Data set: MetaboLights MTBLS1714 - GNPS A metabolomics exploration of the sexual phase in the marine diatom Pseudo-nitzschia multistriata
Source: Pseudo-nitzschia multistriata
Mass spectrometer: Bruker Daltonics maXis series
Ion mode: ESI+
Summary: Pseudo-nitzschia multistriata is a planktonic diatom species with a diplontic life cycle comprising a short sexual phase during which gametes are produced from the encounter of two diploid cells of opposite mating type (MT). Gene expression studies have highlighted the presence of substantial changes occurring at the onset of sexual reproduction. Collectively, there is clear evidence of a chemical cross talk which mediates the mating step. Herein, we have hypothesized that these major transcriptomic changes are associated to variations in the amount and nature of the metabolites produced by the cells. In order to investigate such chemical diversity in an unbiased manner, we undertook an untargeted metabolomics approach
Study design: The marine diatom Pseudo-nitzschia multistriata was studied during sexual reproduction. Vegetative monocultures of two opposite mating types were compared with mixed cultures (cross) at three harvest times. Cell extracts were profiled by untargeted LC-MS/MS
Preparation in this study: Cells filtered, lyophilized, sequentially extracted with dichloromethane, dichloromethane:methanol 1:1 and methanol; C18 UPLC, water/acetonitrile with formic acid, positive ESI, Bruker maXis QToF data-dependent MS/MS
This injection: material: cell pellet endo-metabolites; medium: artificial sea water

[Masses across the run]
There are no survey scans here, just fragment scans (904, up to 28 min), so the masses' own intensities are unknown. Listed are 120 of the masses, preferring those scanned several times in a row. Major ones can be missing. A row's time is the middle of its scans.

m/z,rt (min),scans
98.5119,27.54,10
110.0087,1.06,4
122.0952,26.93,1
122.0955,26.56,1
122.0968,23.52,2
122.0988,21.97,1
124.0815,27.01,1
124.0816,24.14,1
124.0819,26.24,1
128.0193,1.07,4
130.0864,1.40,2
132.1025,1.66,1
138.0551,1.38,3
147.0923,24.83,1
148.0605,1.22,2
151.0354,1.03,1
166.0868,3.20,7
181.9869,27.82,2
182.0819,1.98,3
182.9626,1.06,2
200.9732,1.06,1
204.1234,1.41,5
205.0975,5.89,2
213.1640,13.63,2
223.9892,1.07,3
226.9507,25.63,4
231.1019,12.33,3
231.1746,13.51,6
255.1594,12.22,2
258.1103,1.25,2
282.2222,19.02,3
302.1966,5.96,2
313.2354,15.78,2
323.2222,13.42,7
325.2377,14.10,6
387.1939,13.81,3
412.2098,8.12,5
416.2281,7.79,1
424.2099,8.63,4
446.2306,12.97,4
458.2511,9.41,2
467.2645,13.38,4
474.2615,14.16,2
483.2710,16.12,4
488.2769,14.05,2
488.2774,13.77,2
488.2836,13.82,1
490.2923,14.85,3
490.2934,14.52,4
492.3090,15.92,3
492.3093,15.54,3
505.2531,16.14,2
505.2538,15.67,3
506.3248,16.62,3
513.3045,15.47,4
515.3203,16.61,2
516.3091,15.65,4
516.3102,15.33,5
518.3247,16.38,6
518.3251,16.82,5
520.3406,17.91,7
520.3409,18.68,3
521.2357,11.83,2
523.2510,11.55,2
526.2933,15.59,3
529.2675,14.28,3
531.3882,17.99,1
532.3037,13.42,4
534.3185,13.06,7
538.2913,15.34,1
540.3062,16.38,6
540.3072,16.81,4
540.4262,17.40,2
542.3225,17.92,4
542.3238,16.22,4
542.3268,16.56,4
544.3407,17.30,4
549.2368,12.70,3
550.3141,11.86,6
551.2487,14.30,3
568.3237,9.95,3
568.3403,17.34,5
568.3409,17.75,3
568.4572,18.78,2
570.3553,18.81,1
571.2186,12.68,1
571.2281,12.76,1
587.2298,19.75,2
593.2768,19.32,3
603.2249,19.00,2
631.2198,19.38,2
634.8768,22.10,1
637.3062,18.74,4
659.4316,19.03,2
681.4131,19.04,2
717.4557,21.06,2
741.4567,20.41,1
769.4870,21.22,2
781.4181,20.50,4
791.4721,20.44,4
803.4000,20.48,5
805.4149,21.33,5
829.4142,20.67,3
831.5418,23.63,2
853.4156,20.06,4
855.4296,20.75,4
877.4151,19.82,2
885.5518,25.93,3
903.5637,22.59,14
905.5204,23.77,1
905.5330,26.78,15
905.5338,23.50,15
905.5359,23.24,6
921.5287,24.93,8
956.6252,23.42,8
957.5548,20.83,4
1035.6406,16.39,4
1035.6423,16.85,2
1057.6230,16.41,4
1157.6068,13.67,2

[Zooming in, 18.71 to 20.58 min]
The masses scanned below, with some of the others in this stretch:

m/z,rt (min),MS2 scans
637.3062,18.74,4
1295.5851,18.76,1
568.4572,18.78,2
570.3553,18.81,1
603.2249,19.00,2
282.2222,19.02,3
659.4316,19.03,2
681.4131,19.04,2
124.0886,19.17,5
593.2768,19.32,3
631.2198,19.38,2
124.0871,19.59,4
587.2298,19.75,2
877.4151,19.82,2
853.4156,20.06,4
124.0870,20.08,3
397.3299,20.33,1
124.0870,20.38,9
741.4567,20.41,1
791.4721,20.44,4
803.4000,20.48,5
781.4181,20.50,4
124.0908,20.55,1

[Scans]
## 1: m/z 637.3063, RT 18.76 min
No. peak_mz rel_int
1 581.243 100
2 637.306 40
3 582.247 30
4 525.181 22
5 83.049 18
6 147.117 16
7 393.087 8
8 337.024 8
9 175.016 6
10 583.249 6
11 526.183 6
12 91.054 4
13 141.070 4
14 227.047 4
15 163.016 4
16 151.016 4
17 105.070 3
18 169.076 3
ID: Tentative composition C33H51O8P2+. Confidence 0.70.
Assigned peaks: m/z 637.306 precursor; m/z 581.243 C29H43O8P2+ (loss of C4H8); m/z 525.181 C25H35O8P2+ (loss of C8H16); m/z 393.087 C15H23O8P2+; m/z 337.024 C11H15O8P2+; m/z 175.016 C6H8O4P+; m/z 147.117 C11H15+; m/z 141.070 C11H9+; m/z 91.054 C7H7+; m/z 83.049 C5H7O+
Chance of each structure for C33H50O8P2 [M+H]+: CC(C)(C)c1ccc(OP2(=O)OCC3(CO2)COP(=O)(Oc2ccc(C(C)(C)C)cc2C(C)(C)C)OC3)c(C(C)(C)C)c1, p=0.48; other, p=0.52

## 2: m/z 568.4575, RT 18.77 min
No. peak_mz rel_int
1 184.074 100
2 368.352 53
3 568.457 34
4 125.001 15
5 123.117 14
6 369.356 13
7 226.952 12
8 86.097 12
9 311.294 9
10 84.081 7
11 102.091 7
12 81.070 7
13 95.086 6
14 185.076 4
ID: Fragments with one fitting formula: 123.117 C9H15+, 102.091 C5H12NO+, 95.086 C7H11+, 86.097 C5H12N+, 84.081 C5H10N+, 81.070 C6H9+.

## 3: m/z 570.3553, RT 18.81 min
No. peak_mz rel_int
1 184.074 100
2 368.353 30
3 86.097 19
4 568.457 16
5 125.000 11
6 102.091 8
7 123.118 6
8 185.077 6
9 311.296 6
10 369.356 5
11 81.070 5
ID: Tentative composition C30H53NO7P+. This scan alone may not settle the call. Confidence 0.86.
Assigned peaks: m/z 368.353 C23H46NO2+; m/z 311.296 C20H39O2+; m/z 184.074 C5H15NO4P+; m/z 125.000 C2H6O4P+; m/z 123.118 C9H15+; m/z 102.091 C5H12NO+; m/z 86.097 C5H12N+; m/z 81.070 C6H9+

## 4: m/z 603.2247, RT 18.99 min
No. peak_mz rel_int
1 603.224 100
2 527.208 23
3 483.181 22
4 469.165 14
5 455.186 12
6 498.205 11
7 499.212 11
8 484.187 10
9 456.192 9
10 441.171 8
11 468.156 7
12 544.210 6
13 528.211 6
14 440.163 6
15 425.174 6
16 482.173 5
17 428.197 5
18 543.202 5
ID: Precursor loses C2H4O2 to 543.202, C6H10O5 to 441.171.

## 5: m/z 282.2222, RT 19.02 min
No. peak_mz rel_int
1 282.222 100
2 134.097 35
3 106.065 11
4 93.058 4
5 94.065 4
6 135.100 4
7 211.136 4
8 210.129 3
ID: [M+H]+ of C20H27N; best candidate, uncertain: N-phenyl-4-(2,4,4-trimethylpentan-2-yl)aniline, CC(C)(C)CC(C)(C)c1ccc(Nc2ccccc2)cc1. Confidence 0.56.
Assigned peaks: m/z 282.222 precursor; m/z 211.136 C15H17N+•; m/z 210.129 C15H16N+ (loss of C5H12); m/z 134.097 C9H12N+ (loss of C11H16); m/z 106.065 C7H8N+ (loss of C13H20); m/z 94.065 C6H8N+ (loss of C14H20); m/z 93.058 C6H7N+•
Chance of each structure for C20H27N [M+H]+: N-phenyl-4-(2,4,4-trimethylpentan-2-yl)aniline, CC(C)(C)CC(C)(C)c1ccc(Nc2ccccc2)cc1, p=0.56; DBDPA, CC(C)(C)c1ccc(Nc2ccc(C(C)(C)C)cc2)cc1, p=0.10; 4-(2-methylheptan-2-yl)-N-phenylaniline, CCCCCC(C)(C)c1ccc(Nc2ccccc2)cc1, p=0.06; other, p=0.28

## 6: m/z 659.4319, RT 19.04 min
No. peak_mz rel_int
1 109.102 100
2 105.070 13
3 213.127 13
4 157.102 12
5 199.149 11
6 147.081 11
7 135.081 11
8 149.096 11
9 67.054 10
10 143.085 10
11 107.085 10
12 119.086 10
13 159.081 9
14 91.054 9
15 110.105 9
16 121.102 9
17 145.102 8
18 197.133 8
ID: [M+H]+ of Fucoxanthin (C42H58O6); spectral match. CC(=O)OC1CC(C)(C)C(=C=CC(C)=CC=CC(C)=CC=CC=C(C)C=CC=C(C)C(=O)CC23OC2(C)CC(O)CC3(C)C)C(C)(O)C1.
Assigned peaks: m/z 213.127 C15H17O+; m/z 199.149 C15H19+; m/z 197.133 C15H17+; m/z 159.081 C11H11O+; m/z 157.102 C12H13+; m/z 149.096 C10H13O+; m/z 147.081 C10H11O+; m/z 145.102 C11H13+; m/z 143.085 C11H11+; m/z 135.081 C9H11O+; m/z 121.102 C9H13+; m/z 119.086 C9H11+; m/z 109.102 C8H13+; m/z 107.085 C8H11+; m/z 105.070 C8H9+; m/z 67.054 C5H7+

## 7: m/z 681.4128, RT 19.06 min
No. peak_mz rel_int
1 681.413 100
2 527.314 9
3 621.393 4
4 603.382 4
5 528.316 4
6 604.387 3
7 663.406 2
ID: Appears at about the same time as scan 6, and together they fit one molecule, C42H58O6, as [M+H]+ there and [M+Na]+ here. Likely Fucoxanthin, CC(=O)OC1CC(C)(C)C(=C=CC(C)=CC=CC(C)=CC=CC=C(C)C=CC=C(C)C(=O)CC23OC2(C)CC(O)CC3(C)C)C(C)(O)C1 (C42H58O6, [M+Na]+). Confidence 0.79.
Assigned peaks: m/z 681.413 precursor; m/z 663.406 C42H56NaO5+ (loss of H2O); m/z 621.393 C40H54NaO4+ (loss of C2H4O2); m/z 603.382 C40H52NaO3+ (loss of C2H6O3); m/z 527.314 C33H44NaO4+ (loss of C9H14O2)
Chance of each structure for C42H58O6 [M+Na]+: Fucoxanthin, CC(=O)OC1CC(C)(C)C(=C=CC(C)=CC=CC(C)=CC=CC=C(C)C=CC=C(C)C(=O)CC23OC2(C)CC(O)CC3(C)C)C(C)(O)C1, p=0.79; CC(=O)OC1CC(C)(C)C2(C=CC(C)=CC=CC(C)=CC=CC=C(C)C=CC=C(C)C(=O)CC34OC3(C)CC(O)CC4(C)C)OC2(C)C1, p=0.03; other, p=0.18

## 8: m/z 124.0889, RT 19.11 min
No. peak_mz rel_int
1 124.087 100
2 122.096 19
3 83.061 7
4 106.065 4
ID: Tentative composition C6H10N3+.

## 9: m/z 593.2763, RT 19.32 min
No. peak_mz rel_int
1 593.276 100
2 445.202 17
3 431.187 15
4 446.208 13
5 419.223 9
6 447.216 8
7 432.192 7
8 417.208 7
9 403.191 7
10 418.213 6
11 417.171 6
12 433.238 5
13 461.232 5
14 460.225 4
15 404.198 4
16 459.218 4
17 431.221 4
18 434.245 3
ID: Ion C35H37N4O5+, likely [M+H]+ of C35H36N4O5; structure open. Confidence 0.82. Class: Tetrapyrroles and derivatives.
Assigned peaks: m/z 593.276 precursor; m/z 461.232 C29H33O5+ (loss of C6H4N4); m/z 446.208 C26H28N3O4+ (loss of C9H9NO); m/z 434.245 C26H32N3O3+ (loss of C9H5NO2); m/z 432.192 C25H26N3O4+ (loss of C10H11NO); m/z 418.213 C25H28N3O3+ (loss of C10H9NO2); m/z 404.198 C24H26N3O3+ (loss of C11H11NO2)

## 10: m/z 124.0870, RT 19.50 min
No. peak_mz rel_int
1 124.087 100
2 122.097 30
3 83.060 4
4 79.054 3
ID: Tentative composition C6H10N3+.

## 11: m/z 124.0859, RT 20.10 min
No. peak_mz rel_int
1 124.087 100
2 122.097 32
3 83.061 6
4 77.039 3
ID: Ion C6H10N3+, likely [M+H]+ of C6H9N3; structure open.

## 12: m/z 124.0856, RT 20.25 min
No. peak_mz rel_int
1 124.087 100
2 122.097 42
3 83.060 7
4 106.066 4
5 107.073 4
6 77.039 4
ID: Fragments with one fitting formula: 83.060 C4H7N2+, 77.039 C6H5+.

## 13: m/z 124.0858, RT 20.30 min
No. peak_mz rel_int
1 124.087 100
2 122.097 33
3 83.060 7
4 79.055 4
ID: Ion C6H10N3+, likely [M+H]+ of C6H9N3; structure open.

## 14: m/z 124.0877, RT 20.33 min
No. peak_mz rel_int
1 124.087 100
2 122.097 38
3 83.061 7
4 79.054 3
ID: Tentative composition C6H10N3+.

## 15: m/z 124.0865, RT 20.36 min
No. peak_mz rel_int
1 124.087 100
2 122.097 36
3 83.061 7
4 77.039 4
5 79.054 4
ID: Ion C6H10N3+, likely [M+H]+ of C6H9N3; structure open.

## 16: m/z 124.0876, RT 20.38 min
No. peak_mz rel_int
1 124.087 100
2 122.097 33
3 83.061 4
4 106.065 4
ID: Ion C6H10N3+, likely [M+H]+ of C6H9N3; structure open.

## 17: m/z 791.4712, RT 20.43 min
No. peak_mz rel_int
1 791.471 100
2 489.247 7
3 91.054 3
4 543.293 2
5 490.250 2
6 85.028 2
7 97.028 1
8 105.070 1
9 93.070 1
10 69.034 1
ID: Fragments with one fitting formula: 105.070 C8H9+, 97.028 C5H5O2+, 93.070 C7H9+, 91.054 C7H7+, 85.028 C4H5O2+, 69.034 C4H5O+. Possible markers: 91.054 (benzyl or tropylium).

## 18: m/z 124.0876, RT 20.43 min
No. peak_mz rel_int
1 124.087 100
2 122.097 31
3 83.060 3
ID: Tentative composition C6H10N3+.

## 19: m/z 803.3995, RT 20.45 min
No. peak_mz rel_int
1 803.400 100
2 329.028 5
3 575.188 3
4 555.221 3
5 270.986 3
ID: Tentative composition C44H60NaO12+. This scan alone may not settle the call. Confidence 0.81.
Assigned peaks: m/z 803.400 precursor; m/z 575.188 C30H32NaO10+; m/z 555.221 C28H36NaO10+

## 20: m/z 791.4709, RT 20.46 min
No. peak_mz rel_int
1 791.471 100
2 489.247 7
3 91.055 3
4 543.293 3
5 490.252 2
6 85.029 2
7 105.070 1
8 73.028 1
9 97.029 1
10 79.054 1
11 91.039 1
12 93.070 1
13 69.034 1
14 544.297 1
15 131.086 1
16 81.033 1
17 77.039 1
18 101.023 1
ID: Fragments with one fitting formula: 131.086 C10H11+, 105.070 C8H9+, 101.023 C4H5O3+, 97.029 C5H5O2+, 93.070 C7H9+, 91.055 C7H7+, 91.039 C3H7O3+, 85.029 C4H5O2+, 81.033 C5H5O+, 79.054 C6H7+, 77.039 C6H5+, 73.028 C3H5O2+, 69.034 C4H5O+. Possible markers: 91.055 (benzyl or tropylium).

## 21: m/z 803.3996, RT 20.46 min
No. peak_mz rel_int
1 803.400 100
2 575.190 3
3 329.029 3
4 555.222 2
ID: Tentative composition C44H60NaO12+. Confidence 0.82.
Assigned peaks: m/z 803.400 precursor; m/z 575.190 C30H32NaO10+

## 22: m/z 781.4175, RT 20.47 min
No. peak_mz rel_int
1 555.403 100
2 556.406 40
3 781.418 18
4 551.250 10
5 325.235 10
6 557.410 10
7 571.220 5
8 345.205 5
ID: Tentative composition C44H61O12+. This ion alone may not settle the call.

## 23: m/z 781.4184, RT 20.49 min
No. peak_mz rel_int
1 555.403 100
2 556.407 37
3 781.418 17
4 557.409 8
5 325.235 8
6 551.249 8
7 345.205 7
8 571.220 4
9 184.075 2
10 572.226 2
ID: Tentative composition C44H61O12+. This ion alone may not settle the call. Confidence 0.79.
Assigned peaks: m/z 781.418 precursor; m/z 555.403 C35H55O5+; m/z 551.249 C28H39O11+

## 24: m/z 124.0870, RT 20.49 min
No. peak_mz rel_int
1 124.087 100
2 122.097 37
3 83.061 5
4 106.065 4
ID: The ion is C6H10N3+. This scan alone may not settle the call.

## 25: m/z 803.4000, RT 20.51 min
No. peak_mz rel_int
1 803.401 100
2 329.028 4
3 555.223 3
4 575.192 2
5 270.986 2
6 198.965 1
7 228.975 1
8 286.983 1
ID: Tentative composition C44H60NaO12+. This scan alone may not settle the call. Confidence 0.79.
Assigned peaks: m/z 803.401 precursor; m/z 575.192 C30H32NaO10+; m/z 329.028 C14H10NaO8+

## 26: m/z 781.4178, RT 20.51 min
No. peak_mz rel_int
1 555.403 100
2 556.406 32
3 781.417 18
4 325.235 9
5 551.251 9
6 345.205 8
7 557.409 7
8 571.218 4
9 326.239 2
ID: Tentative composition C44H61O12+. This ion alone may not settle the call.

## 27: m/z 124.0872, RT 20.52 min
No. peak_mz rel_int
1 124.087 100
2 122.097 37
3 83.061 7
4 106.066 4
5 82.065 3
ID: Ion C6H10N3+, likely [M+H]+ of C6H9N3; structure open.

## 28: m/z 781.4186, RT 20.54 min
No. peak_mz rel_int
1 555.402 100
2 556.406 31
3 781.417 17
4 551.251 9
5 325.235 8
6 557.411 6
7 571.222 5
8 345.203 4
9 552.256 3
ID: Tentative composition C44H61O12+. This ion alone may not settle the call.

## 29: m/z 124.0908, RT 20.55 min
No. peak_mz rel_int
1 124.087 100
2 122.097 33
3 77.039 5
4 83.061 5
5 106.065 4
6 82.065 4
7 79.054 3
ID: Unknown.

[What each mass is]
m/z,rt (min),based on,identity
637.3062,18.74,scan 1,tentatively C33H51O8P2+
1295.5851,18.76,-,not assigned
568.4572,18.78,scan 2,not assigned
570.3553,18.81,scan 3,tentatively C30H53NO7P+
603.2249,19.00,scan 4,not assigned
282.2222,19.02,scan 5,"tentatively N-phenyl-4-(2,4,4-trimethylpentan-2-yl)aniline, C20H27N [M+H]+, usually a lab contaminant"
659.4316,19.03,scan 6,"putatively Fucoxanthin, C42H58O6 [M+H]+"
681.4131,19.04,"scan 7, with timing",probably [M+Na]+ of the molecule that gives 659.4316 (putatively Fucoxanthin)
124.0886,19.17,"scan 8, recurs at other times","tentatively C6H10N3+ (perhaps background, or a peak's tail)"
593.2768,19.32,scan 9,probably C35H36N4O5 [M+H]+
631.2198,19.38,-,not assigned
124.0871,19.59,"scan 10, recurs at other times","tentatively C6H10N3+ (perhaps background, or a peak's tail)"
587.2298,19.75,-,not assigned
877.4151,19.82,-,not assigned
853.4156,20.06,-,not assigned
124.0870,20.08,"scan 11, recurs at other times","probably C6H9N3 [M+H]+ (perhaps background, or a peak's tail)"
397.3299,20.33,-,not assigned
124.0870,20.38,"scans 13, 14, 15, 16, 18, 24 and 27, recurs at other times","probably C6H9N3 [M+H]+ (perhaps background, or a peak's tail)"
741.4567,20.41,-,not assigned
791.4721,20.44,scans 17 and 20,not assigned
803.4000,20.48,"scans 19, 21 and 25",tentatively C44H60NaO12+
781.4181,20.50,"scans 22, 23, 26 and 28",tentatively C44H61O12+
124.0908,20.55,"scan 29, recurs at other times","not assigned (perhaps background, or a peak's tail)"

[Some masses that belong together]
- At 19.03 min, 2 masses probably come from one molecule, putatively Fucoxanthin (C42H58O6): 659.4316 [M+H]+ and 681.4131 [M+Na]+.